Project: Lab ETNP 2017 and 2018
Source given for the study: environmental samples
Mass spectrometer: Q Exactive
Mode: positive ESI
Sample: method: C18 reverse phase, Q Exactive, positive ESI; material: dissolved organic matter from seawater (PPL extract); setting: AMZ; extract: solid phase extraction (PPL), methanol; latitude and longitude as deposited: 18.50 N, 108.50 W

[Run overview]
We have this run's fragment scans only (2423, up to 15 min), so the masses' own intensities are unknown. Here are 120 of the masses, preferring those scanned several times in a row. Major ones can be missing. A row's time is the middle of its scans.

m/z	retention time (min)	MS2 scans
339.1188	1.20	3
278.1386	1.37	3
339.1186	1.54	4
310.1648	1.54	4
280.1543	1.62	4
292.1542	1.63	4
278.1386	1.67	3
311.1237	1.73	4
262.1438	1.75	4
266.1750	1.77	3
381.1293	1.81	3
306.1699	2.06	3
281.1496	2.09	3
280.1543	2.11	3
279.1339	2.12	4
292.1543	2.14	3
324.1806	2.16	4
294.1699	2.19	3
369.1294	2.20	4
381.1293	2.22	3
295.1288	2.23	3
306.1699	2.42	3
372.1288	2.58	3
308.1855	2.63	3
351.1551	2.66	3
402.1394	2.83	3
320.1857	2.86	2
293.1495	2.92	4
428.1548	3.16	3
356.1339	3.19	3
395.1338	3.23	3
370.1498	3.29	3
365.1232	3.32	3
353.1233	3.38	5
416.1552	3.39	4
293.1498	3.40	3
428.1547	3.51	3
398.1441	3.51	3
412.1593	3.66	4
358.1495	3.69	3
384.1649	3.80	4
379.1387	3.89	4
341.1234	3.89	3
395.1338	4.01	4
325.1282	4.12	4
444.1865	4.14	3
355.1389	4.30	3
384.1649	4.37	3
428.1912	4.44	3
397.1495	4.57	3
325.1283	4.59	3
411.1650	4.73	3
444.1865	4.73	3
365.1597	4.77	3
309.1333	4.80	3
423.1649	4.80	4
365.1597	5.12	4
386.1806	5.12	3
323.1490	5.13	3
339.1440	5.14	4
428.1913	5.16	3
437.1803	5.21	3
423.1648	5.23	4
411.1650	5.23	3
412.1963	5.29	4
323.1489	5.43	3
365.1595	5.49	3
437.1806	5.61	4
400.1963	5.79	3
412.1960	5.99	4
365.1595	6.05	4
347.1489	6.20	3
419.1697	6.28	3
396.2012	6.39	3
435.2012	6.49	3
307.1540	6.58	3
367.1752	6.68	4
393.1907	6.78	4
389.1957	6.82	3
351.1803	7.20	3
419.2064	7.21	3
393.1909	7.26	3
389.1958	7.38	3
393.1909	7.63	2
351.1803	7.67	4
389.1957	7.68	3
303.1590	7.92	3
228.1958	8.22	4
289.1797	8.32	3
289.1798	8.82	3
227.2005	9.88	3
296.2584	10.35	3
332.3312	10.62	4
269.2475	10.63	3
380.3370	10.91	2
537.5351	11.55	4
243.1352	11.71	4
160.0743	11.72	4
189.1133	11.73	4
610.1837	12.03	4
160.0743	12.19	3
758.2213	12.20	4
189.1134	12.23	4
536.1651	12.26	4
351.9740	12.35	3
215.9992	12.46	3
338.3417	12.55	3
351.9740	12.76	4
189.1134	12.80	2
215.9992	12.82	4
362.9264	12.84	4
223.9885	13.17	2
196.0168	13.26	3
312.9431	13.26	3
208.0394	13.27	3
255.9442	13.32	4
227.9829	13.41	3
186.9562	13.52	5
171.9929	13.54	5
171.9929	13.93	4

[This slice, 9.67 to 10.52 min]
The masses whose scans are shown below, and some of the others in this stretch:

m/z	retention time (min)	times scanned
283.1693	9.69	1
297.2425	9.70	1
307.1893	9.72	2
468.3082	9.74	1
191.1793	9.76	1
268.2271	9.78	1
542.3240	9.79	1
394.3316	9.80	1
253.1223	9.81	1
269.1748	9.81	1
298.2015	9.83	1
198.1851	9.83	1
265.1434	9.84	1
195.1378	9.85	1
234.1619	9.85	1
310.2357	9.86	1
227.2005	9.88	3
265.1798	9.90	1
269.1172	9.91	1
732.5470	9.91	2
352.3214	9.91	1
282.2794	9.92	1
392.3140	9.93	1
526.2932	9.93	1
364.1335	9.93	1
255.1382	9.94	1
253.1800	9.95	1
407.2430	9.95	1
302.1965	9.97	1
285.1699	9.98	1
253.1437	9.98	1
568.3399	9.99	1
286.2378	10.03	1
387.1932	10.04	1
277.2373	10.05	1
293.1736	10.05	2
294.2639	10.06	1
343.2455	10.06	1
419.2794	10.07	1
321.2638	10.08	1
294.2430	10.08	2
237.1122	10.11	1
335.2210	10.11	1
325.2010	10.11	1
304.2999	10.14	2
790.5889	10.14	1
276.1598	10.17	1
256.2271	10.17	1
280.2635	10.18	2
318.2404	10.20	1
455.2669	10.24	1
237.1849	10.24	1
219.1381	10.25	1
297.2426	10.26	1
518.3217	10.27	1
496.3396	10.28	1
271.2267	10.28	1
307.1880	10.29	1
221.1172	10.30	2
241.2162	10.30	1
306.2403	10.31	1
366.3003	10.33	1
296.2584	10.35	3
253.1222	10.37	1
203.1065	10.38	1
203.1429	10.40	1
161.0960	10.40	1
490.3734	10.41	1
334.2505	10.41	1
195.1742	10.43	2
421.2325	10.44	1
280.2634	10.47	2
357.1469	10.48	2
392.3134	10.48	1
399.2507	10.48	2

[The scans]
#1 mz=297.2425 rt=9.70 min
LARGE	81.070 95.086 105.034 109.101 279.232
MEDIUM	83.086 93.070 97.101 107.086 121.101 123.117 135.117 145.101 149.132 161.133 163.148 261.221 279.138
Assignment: Composition C18H33O3+; not identified further.
Peak formulas, by exact mass: 81.070 C6H9+; 83.086 C6H11+; 93.070 C7H9+; 95.086 C7H11+; 97.101 C7H13+; 105.034 C7H5O+; 107.086 C8H11+; 109.101 C8H13+; 121.101 C9H13+; 123.117 C9H15+; 135.117 C10H15+; 145.101 C11H13+; 149.132 C11H17+; 161.133 C12H17+; 163.148 C12H19+; 261.221 C18H29O+; 279.232 C18H31O2+

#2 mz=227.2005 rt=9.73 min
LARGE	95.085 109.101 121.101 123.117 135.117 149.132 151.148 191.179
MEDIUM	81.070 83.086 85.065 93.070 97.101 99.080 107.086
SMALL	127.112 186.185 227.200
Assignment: Composition C14H27O2+; not identified further.
Peak formulas, by exact mass: 81.070 C6H9+; 83.086 C6H11+; 85.065 C5H9O+; 93.070 C7H9+; 95.085 C7H11+; 97.101 C7H13+; 99.080 C6H11O+; 107.086 C8H11+; 109.101 C8H13+; 121.101 C9H13+; 123.117 C9H15+; 127.112 C8H15O+; 149.132 C11H17+; 151.148 C11H19+; 191.179 C14H23+; 227.200 precursor

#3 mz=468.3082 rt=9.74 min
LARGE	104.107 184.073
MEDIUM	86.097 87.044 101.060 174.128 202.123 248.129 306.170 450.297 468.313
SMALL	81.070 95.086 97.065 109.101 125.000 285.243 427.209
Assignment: [M+H]+ of LPC 14:0, C22H46NO7P (rule-based lipid annotation).
Peak formulas, by exact mass: 86.097 C5H12N+; 87.044 C4H7O2+; 97.065 C6H9O+; 101.060 C5H9O2+; 104.107 C5H14NO+; 109.101 C8H13+; 125.000 C2H6O4P+; 174.128 C12H16N+; 184.073 C5H15NO4P+; 202.123 C13H16NO+; 285.243 C17H33O3+; 450.297 C22H45NO6P+; 468.313 precursor

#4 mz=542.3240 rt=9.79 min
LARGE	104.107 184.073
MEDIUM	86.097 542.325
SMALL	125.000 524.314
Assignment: Fragments are those of a lysophosphatidylcholine. Mass fits LPC 20:5, C28H48NO7P, as [M+H]+.
Peak formulas, by exact mass: 86.097 C5H12N+; 104.107 C5H14NO+; 125.000 C2H6O4P+; 184.073 C5H15NO4P+; 524.314 C28H47NO6P+; 542.325 precursor

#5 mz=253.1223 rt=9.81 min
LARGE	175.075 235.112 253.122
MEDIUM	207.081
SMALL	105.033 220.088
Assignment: Likely formula C17H16O2 ([M+H]+, ion C17H17O2+).
Peak formulas, by exact mass: 105.033 C7H5O+; 175.075 C11H11O2+; 207.081 C15H11O+; 235.112 C17H15O+; 253.122 precursor

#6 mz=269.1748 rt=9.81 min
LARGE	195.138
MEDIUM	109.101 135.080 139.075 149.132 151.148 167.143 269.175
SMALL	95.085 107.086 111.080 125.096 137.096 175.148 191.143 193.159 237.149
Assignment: Composition C15H25O4+; not identified further.
Peak formulas, by exact mass: 95.085 C7H11+; 107.086 C8H11+; 109.101 C8H13+; 125.096 C8H13O+; 135.080 C9H11O+; 137.096 C9H13O+; 139.075 C8H11O2+; 149.132 C11H17+; 151.148 C11H19+; 167.143 C11H19O+; 175.148 C13H19+; 191.143 C13H19O+; 193.159 C13H21O+; 195.138 C12H19O2+; 237.149 C14H21O3+; 269.175 precursor

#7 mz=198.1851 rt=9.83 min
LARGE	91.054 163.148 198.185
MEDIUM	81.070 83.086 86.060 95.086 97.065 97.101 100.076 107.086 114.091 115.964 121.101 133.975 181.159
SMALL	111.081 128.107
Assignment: Composition C12H24NO+; not identified further. May be an in-source fragment.
Peak formulas, by exact mass: 81.070 C6H9+; 83.086 C6H11+; 86.060 C4H8NO+; 91.054 C7H7+; 95.086 C7H11+; 97.065 C6H9O+; 97.101 C7H13+; 100.076 C5H10NO+; 107.086 C8H11+; 111.081 C7H11O+; 114.091 C6H12NO+; 121.101 C9H13+; 128.107 C7H14NO+; 163.148 C12H19+; 181.159 C12H21O+; 198.185 precursor

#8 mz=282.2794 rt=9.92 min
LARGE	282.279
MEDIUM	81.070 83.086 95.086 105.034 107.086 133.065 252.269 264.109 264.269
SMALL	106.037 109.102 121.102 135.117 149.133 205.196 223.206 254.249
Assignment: Composition C18H36NO+; not identified further.
Peak formulas, by exact mass: 81.070 C6H9+; 83.086 C6H11+; 95.086 C7H11+; 107.086 C8H11+; 109.102 C8H13+; 121.102 C9H13+; 135.117 C10H15+; 149.133 C11H17+; 223.206 C15H27O+; 252.269 C17H34N+; 254.249 C16H32NO+; 264.269 C18H34N+; 282.279 precursor

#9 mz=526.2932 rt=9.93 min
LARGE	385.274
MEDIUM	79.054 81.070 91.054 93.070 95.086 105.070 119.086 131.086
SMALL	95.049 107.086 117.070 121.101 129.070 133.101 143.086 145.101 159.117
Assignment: LPE 22:6, C27H44NO7P, [M+H]+; lysophosphatidylethanolamine by its class-specific fragments.
Peak formulas, by exact mass: 79.054 C6H7+; 81.070 C6H9+; 91.054 C7H7+; 93.070 C7H9+; 95.086 C7H11+; 105.070 C8H9+; 107.086 C8H11+; 117.070 C9H9+; 119.086 C9H11+; 121.101 C9H13+; 129.070 C10H9+; 131.086 C10H11+; 133.101 C10H13+; 145.101 C11H13+; 385.274 C25H37O3+

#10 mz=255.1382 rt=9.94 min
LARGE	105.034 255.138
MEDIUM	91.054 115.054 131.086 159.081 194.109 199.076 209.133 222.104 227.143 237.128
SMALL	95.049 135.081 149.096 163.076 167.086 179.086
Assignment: Composition C17H19O2+; not identified further.
Peak formulas, by exact mass: 91.054 C7H7+; 95.049 C6H7O+; 105.034 C7H5O+; 115.054 C9H7+; 131.086 C10H11+; 135.081 C9H11O+; 149.096 C10H13O+; 159.081 C11H11O+; 163.076 C10H11O2+; 167.086 C13H11+; 179.086 C14H11+; 194.109 C15H14+•; 199.076 C13H11O2+; 209.133 C16H17+; 222.104 C16H14O+•; 227.143 C16H19O+; 237.128 C17H17O+; 255.138 precursor

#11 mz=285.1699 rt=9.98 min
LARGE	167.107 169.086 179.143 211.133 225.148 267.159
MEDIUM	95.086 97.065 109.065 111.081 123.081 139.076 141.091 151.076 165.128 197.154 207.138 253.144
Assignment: Composition C15H25O5+; not identified further.
Peak formulas, by exact mass: 95.086 C7H11+; 97.065 C6H9O+; 109.065 C7H9O+; 111.081 C7H11O+; 123.081 C8H11O+; 139.076 C8H11O2+; 141.091 C8H13O2+; 151.076 C9H11O2+; 165.128 C11H17O+; 167.107 C10H15O2+; 169.086 C9H13O3+; 179.143 C12H19O+; 197.154 C12H21O2+; 207.138 C13H19O2+; 211.133 C12H19O3+; 225.148 C13H21O3+; 253.144 C14H21O4+; 267.159 C15H23O4+

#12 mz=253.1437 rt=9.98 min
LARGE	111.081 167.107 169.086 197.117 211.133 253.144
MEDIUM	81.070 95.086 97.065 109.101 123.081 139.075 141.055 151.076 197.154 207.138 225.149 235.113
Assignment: Composition C14H21O4+; not identified further.
Peak formulas, by exact mass: 81.070 C6H9+; 95.086 C7H11+; 97.065 C6H9O+; 109.101 C8H13+; 111.081 C7H11O+; 123.081 C8H11O+; 139.075 C8H11O2+; 141.055 C7H9O3+; 151.076 C9H11O2+; 167.107 C10H15O2+; 169.086 C9H13O3+; 197.117 C11H17O3+; 197.154 C12H21O2+; 207.138 C13H19O2+; 211.133 C12H19O3+; 225.149 C13H21O3+; 253.144 precursor

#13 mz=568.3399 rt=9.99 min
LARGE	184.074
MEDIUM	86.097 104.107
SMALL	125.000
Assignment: LPC 22:6, C30H50NO7P, [M+H]+; lysophosphatidylcholine by its class-specific fragments. Double-bond position and branching are not determined.
Peak formulas, by exact mass: 86.097 C5H12N+; 104.107 C5H14NO+; 125.000 C2H6O4P+; 184.074 C5H15NO4P+

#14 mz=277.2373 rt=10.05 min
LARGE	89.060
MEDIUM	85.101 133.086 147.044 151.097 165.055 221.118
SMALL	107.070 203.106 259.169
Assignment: Tentatively 2-[2-(2-nonoxyethoxy)ethoxy]ethanol, CCCCCCCCCOCCOCCOCCO (C15H32O4, [M+H]+).
Candidates for C15H32O4 [M+H]+, with the chance of each: 2-[2-(2-nonoxyethoxy)ethoxy]ethanol, CCCCCCCCCOCCOCCOCCO: 61%; none of these: 39%
Peak formulas, by exact mass: 85.101 C6H13+; 107.070 C4H11O3+; 151.097 C6H15O4+

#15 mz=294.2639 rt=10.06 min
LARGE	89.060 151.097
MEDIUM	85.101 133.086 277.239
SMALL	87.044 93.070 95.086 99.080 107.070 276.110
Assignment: Comes out with scan 14, and the two masses fit one molecule, C15H32O4, as [M+H]+ there and [M+NH4]+ here. That would make the ion C15H36NO4+.
Candidates for C15H32O4 [M+NH4]+, with the chance of each: 2-[2-(2-nonoxyethoxy)ethoxy]ethanol, CCCCCCCCCOCCOCCOCCO: 45%; 2-[2-[2-(7-methyloctoxy)ethoxy]ethoxy]ethanol, CC(C)CCCCCCOCCOCCOCCO: 4%; none of these: 51%
Peak formulas, by exact mass: 85.101 C6H13+; 87.044 C4H7O2+; 107.070 C4H11O3+; 151.097 C6H15O4+

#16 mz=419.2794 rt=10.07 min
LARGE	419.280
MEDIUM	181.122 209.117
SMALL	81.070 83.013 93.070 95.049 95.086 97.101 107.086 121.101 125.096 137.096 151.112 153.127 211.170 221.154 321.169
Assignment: Composition C25H39O5+; not identified further. Likely class: Prenol lipids.
Peak formulas, by exact mass: 81.070 C6H9+; 83.013 C4H3O2+; 93.070 C7H9+; 95.049 C6H7O+; 95.086 C7H11+; 97.101 C7H13+; 107.086 C8H11+; 121.101 C9H13+; 125.096 C8H13O+; 137.096 C9H13O+; 151.112 C10H15O+; 153.127 C10H17O+; 181.122 C11H17O2+; 209.117 C12H17O3+; 211.170 C13H23O2+; 221.154 C14H21O2+; 321.169 C18H25O5+; 419.280 precursor

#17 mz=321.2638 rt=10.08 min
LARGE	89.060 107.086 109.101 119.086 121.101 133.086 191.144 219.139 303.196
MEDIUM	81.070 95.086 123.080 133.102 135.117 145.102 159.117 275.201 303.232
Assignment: Likely formula C17H36O5 ([M+H]+, ion C17H37O5+).
Candidates for C17H36O5 [M+H]+, with the chance of each: 2-[2-[2-(2-nonoxyethoxy)ethoxy]ethoxy]ethanol, CCCCCCCCCOCCOCCOCCOCCO: 20%; none of these: 80%
Peak formulas, by exact mass: 81.070 C6H9+; 95.086 C7H11+; 107.086 C8H11+; 109.101 C8H13+; 119.086 C9H11+; 121.101 C9H13+; 123.080 C8H11O+; 133.102 C10H13+; 135.117 C10H15+; 145.102 C11H13+; 159.117 C12H15+

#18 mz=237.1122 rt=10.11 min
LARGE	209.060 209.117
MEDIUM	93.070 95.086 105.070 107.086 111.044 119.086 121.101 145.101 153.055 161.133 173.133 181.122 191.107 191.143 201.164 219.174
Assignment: Composition C13H17O4+; not identified further.
Candidates for C13H16O4 [M+H]+, with the chance of each: CC1(C)CC(=O)C2=C(C1)OC1OC(=O)CC21C: 10%; CC1(C)CC(=O)C2=C(C1)OC1(CCC(=O)O1)C2: 6%; none of these: 84%
Peak formulas, by exact mass: 93.070 C7H9+; 95.086 C7H11+; 105.070 C8H9+; 107.086 C8H11+; 111.044 C6H7O2+; 119.086 C9H11+; 121.101 C9H13+; 145.101 C11H13+; 153.055 C8H9O3+; 181.122 C11H17O2+; 191.107 C12H15O2+; 209.117 C12H17O3+

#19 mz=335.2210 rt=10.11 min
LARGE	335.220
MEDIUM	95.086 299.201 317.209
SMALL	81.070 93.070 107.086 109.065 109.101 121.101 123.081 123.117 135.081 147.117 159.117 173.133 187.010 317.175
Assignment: Composition C20H31O4+; not identified further.
Peak formulas, by exact mass: 81.070 C6H9+; 93.070 C7H9+; 95.086 C7H11+; 107.086 C8H11+; 109.065 C7H9O+; 109.101 C8H13+; 121.101 C9H13+; 123.081 C8H11O+; 123.117 C9H15+; 135.081 C9H11O+; 147.117 C11H15+; 159.117 C12H15+; 173.133 C13H17+; 299.201 C20H27O2+; 335.220 precursor

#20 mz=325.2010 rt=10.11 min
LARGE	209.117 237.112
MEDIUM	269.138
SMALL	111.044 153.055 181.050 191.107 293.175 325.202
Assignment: Ion formula probably C18H29O5+.
Peak formulas, by exact mass: 111.044 C6H7O2+; 153.055 C8H9O3+; 181.050 C9H9O4+; 191.107 C12H15O2+; 209.117 C12H17O3+; 237.112 C13H17O4+; 269.138 C14H21O5+; 293.175 C17H25O4+; 325.202 precursor

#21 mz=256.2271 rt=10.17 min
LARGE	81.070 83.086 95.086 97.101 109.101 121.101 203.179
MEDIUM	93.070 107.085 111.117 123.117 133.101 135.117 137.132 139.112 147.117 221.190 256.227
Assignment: Composition C15H30NO2+; not identified further.
Peak formulas, by exact mass: 81.070 C6H9+; 83.086 C6H11+; 93.070 C7H9+; 95.086 C7H11+; 97.101 C7H13+; 107.085 C8H11+; 109.101 C8H13+; 111.117 C8H15+; 121.101 C9H13+; 123.117 C9H15+; 133.101 C10H13+; 135.117 C10H15+; 137.132 C10H17+; 139.112 C9H15O+; 203.179 C15H23+; 221.190 C15H25O+; 256.227 precursor

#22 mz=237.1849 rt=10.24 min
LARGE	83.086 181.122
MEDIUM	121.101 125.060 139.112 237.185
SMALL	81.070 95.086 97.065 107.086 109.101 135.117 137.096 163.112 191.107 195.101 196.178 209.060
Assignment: Likely formula C15H24O2 ([M+H]+, ion C15H25O2+).
Peak formulas, by exact mass: 81.070 C6H9+; 83.086 C6H11+; 95.086 C7H11+; 97.065 C6H9O+; 107.086 C8H11+; 109.101 C8H13+; 121.101 C9H13+; 125.060 C7H9O2+; 135.117 C10H15+; 137.096 C9H13O+; 139.112 C9H15O+; 163.112 C11H15O+; 181.122 C11H17O2+; 237.185 precursor

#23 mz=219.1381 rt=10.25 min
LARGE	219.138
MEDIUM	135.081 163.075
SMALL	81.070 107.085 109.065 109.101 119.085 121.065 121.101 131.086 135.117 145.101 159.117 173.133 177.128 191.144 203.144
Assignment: Composition C14H19O2+; not identified further.
Peak formulas, by exact mass: 81.070 C6H9+; 107.085 C8H11+; 109.065 C7H9O+; 109.101 C8H13+; 119.085 C9H11+; 121.065 C8H9O+; 121.101 C9H13+; 131.086 C10H11+; 135.081 C9H11O+; 135.117 C10H15+; 145.101 C11H13+; 159.117 C12H15+; 163.075 C10H11O2+; 173.133 C13H17+; 177.128 C12H17O+; 191.144 C13H19O+; 219.138 precursor

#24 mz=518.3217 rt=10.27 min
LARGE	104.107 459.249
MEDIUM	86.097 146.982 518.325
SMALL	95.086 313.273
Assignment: LPC 16:0, C24H50NO7P, [M+Na]+ (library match).
Peak formulas, by exact mass: 86.097 C5H12N+; 95.086 C7H11+; 104.107 C5H14NO+; 146.982 C2H5NaO4P+; 313.273 C19H37O3+; 459.249 C21H41NaO7P+; 518.325 precursor

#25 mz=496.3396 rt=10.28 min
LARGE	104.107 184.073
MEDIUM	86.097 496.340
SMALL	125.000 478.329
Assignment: Appears at about the same time as scan 24, and together they fit one molecule, C24H50NO7P, as [M+Na]+ there and [M+H]+ here. [M+H]+ of LPC 16:0, C24H50NO7P (rule-based lipid annotation).
Peak formulas, by exact mass: 86.097 C5H12N+; 104.107 C5H14NO+; 125.000 C2H6O4P+; 184.073 C5H15NO4P+; 478.329 C24H49NO6P+; 496.340 precursor

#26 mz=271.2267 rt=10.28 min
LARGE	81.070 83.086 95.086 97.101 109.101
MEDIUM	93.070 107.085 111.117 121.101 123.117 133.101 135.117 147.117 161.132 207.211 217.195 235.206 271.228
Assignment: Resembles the [M+H]+ spectrum of Neodihydroprotolichesterinic acid (CC1C(=O)OC(CCCCCCCCCC(C)(C)C)C1C(=O)O, m/z 327.2530); the precursor differs by -C3H4O. 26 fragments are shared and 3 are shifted. So [M+H]+ of C16H30O3. Treat the relationship as a lead only.
Peak formulas, by exact mass: 81.070 C6H9+; 83.086 C6H11+; 93.070 C7H9+; 95.086 C7H11+; 97.101 C7H13+; 107.085 C8H11+; 109.101 C8H13+; 111.117 C8H15+; 121.101 C9H13+; 123.117 C9H15+; 133.101 C10H13+; 135.117 C10H15+; 147.117 C11H15+; 207.211 C15H27+; 217.195 C16H25+; 235.206 C16H27O+; 271.228 precursor

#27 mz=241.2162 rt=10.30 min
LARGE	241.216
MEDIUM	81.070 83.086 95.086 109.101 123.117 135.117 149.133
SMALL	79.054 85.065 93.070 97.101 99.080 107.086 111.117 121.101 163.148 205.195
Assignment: Level 3: related to FA 20:2, with -C5H8 (-68.0626 Da). (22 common, 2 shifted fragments) That gives C15H28O2 ([M+H]+). Treat the relationship as a lead only.
Peak formulas, by exact mass: 79.054 C6H7+; 81.070 C6H9+; 83.086 C6H11+; 85.065 C5H9O+; 93.070 C7H9+; 95.086 C7H11+; 97.101 C7H13+; 99.080 C6H11O+; 107.086 C8H11+; 109.101 C8H13+; 111.117 C8H15+; 121.101 C9H13+; 123.117 C9H15+; 163.148 C12H19+; 205.195 C15H25+; 241.216 precursor

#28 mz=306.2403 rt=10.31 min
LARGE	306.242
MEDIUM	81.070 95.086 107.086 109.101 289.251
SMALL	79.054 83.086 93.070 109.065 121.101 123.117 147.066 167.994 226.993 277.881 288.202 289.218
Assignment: Composition C17H33NNaO2+; not identified further. This ion alone may not settle the call.
Peak formulas, by exact mass: 79.054 C6H7+; 81.070 C6H9+; 83.086 C6H11+; 93.070 C7H9+; 95.086 C7H11+; 107.086 C8H11+; 109.065 C7H9O+; 109.101 C8H13+; 121.101 C9H13+; 123.117 C9H15+; 306.242 precursor

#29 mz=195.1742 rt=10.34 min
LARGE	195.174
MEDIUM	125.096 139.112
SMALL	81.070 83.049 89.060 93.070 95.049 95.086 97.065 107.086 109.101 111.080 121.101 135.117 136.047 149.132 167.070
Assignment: Likely formula C13H22O ([M+H]+, ion C13H23O+).
Peak formulas, by exact mass: 81.070 C6H9+; 83.049 C5H7O+; 93.070 C7H9+; 95.049 C6H7O+; 95.086 C7H11+; 97.065 C6H9O+; 107.086 C8H11+; 109.101 C8H13+; 111.080 C7H11O+; 121.101 C9H13+; 125.096 C8H13O+; 135.117 C10H15+; 139.112 C9H15O+; 149.132 C11H17+; 195.174 precursor

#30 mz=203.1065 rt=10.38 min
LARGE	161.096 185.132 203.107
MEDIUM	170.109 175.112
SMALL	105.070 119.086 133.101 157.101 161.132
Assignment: Composition C13H15O2+; not identified further.
Peak formulas, by exact mass: 105.070 C8H9+; 119.086 C9H11+; 133.101 C10H13+; 157.101 C12H13+; 161.096 C11H13O+; 175.112 C12H15O+; 203.107 precursor

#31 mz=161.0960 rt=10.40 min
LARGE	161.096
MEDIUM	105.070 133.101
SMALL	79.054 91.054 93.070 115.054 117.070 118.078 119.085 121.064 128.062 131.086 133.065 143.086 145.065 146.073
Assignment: Level 3: related to the [M+H]+ ion of 4-Phenyl-3-buten-2-one, CC(=O)C=Cc1ccccc1, with +CH2 (+14.0157 Da). (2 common, 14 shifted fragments) That gives C11H12O ([M+H]+). Most simply one more CH2 (methylated form or homolog), position undetermined. Treat the relationship as a lead only.
Peak formulas, by exact mass: 79.054 C6H7+; 91.054 C7H7+; 93.070 C7H9+; 105.070 C8H9+; 115.054 C9H7+; 117.070 C9H9+; 119.085 C9H11+; 121.064 C8H9O+; 131.086 C10H11+; 133.101 C10H13+; 143.086 C11H11+; 145.065 C10H9O+; 146.073 C10H10O+•; 161.096 precursor

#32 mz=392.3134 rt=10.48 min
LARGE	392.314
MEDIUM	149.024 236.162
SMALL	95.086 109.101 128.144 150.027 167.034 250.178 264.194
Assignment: Composition C22H43NNaO3+; not identified further. This ion alone may not settle the call.
Peak formulas, by exact mass: 95.086 C7H11+; 128.144 C8H18N+; 236.162 C12H23NNaO2+; 250.178 C13H25NNaO2+; 264.194 C14H27NNaO2+; 392.314 precursor

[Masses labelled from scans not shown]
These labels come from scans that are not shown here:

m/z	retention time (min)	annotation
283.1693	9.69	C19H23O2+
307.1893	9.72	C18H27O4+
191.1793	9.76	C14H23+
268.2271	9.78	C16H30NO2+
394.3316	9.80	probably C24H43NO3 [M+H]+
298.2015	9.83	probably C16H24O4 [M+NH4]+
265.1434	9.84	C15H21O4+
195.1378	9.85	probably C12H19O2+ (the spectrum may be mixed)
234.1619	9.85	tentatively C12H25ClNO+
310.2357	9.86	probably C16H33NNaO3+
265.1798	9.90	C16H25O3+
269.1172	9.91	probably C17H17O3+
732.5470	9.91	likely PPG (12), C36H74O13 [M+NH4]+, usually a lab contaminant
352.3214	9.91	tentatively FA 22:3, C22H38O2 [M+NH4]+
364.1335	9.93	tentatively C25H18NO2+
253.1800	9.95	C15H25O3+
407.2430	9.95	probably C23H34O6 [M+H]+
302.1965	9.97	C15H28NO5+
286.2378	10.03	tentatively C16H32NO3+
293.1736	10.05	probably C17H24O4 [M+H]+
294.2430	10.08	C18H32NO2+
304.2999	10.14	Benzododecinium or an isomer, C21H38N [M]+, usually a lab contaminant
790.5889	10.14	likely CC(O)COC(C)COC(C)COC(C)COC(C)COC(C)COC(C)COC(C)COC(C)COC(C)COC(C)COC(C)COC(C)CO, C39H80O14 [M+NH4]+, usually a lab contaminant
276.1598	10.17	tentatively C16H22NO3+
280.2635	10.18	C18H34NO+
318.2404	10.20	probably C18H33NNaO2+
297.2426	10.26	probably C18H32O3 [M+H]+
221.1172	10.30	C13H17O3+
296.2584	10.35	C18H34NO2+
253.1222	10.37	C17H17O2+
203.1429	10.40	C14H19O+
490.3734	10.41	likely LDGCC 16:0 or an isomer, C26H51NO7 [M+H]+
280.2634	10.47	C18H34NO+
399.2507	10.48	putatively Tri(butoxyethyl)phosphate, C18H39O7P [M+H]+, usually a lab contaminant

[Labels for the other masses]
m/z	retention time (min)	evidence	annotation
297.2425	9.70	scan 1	C18H33O3+
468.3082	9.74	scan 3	LPC 14:0, C22H46NO7P [M+H]+
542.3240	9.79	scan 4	LPC 20:5, C28H48NO7P [M+H]+
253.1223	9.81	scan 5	probably C17H16O2 [M+H]+
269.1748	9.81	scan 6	C15H25O4+
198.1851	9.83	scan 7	C12H24NO+
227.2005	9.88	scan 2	C14H27O2+
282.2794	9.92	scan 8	C18H36NO+
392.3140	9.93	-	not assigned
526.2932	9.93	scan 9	LPE 22:6, C27H44NO7P [M+H]+
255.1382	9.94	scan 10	C17H19O2+
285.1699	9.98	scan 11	C15H25O5+
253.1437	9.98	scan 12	C14H21O4+
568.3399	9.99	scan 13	LPC 22:6, C30H50NO7P [M+H]+
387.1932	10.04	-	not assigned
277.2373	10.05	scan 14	tentatively 2-[2-(2-nonoxyethoxy)ethoxy]ethanol, C15H32O4 [M+H]+, usually a lab contaminant
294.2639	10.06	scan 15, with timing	probably [M+NH4]+ of the molecule that gives 277.2373 (tentatively 2-[2-(2-nonoxyethoxy)ethoxy]ethanol), usually a lab contaminant
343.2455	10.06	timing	probably [M+Na]+ of the molecule that gives 321.2638 (C17H36O5)
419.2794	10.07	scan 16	C25H39O5+
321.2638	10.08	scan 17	probably C17H36O5 [M+H]+
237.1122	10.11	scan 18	C13H17O4+
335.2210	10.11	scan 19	C20H31O4+
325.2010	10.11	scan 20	tentatively C18H29O5+
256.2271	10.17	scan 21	C15H30NO2+
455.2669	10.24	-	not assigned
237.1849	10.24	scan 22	probably C15H24O2 [M+H]+
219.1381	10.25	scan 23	C14H19O2+
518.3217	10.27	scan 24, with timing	probably [M+Na]+ of the molecule that gives 496.3396 (LPC 16:0)
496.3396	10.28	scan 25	LPC 16:0, C24H50NO7P [M+H]+
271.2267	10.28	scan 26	probably C16H30O3 [M+H]+
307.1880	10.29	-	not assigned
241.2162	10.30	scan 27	probably C15H28O2 [M+H]+
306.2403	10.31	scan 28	probably C17H33NNaO2+
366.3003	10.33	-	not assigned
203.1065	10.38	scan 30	C13H15O2+
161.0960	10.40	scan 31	probably C11H12O [M+H]+
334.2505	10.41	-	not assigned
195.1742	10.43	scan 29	probably C13H22O [M+H]+
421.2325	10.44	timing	probably [M+Na]+ of the molecule that gives 399.2507 (putatively Tri(butoxyethyl)phosphate), usually a lab contaminant
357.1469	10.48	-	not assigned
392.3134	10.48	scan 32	probably C22H43NNaO3+

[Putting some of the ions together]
- At 10.05 min, 2 masses probably come from one molecule, tentatively 2-[2-(2-nonoxyethoxy)ethoxy]ethanol (C15H32O4), usually a lab contaminant: 277.2373 [M+H]+ and 294.2639 [M+NH4]+.
- At 10.08 min, 2 masses probably come from one molecule, C17H36O5: 321.2638 [M+H]+ and 343.2455 [M+Na]+.
- At 10.28 min, 2 masses probably come from one molecule, LPC 16:0 (C24H50NO7P): 496.3396 [M+H]+ and 518.3217 [M+Na]+.
- At 10.48 min, 2 masses probably come from one molecule, putatively Tri(butoxyethyl)phosphate (C18H39O7P), usually a lab contaminant: 399.2507 [M+H]+ and 421.2325 [M+Na]+.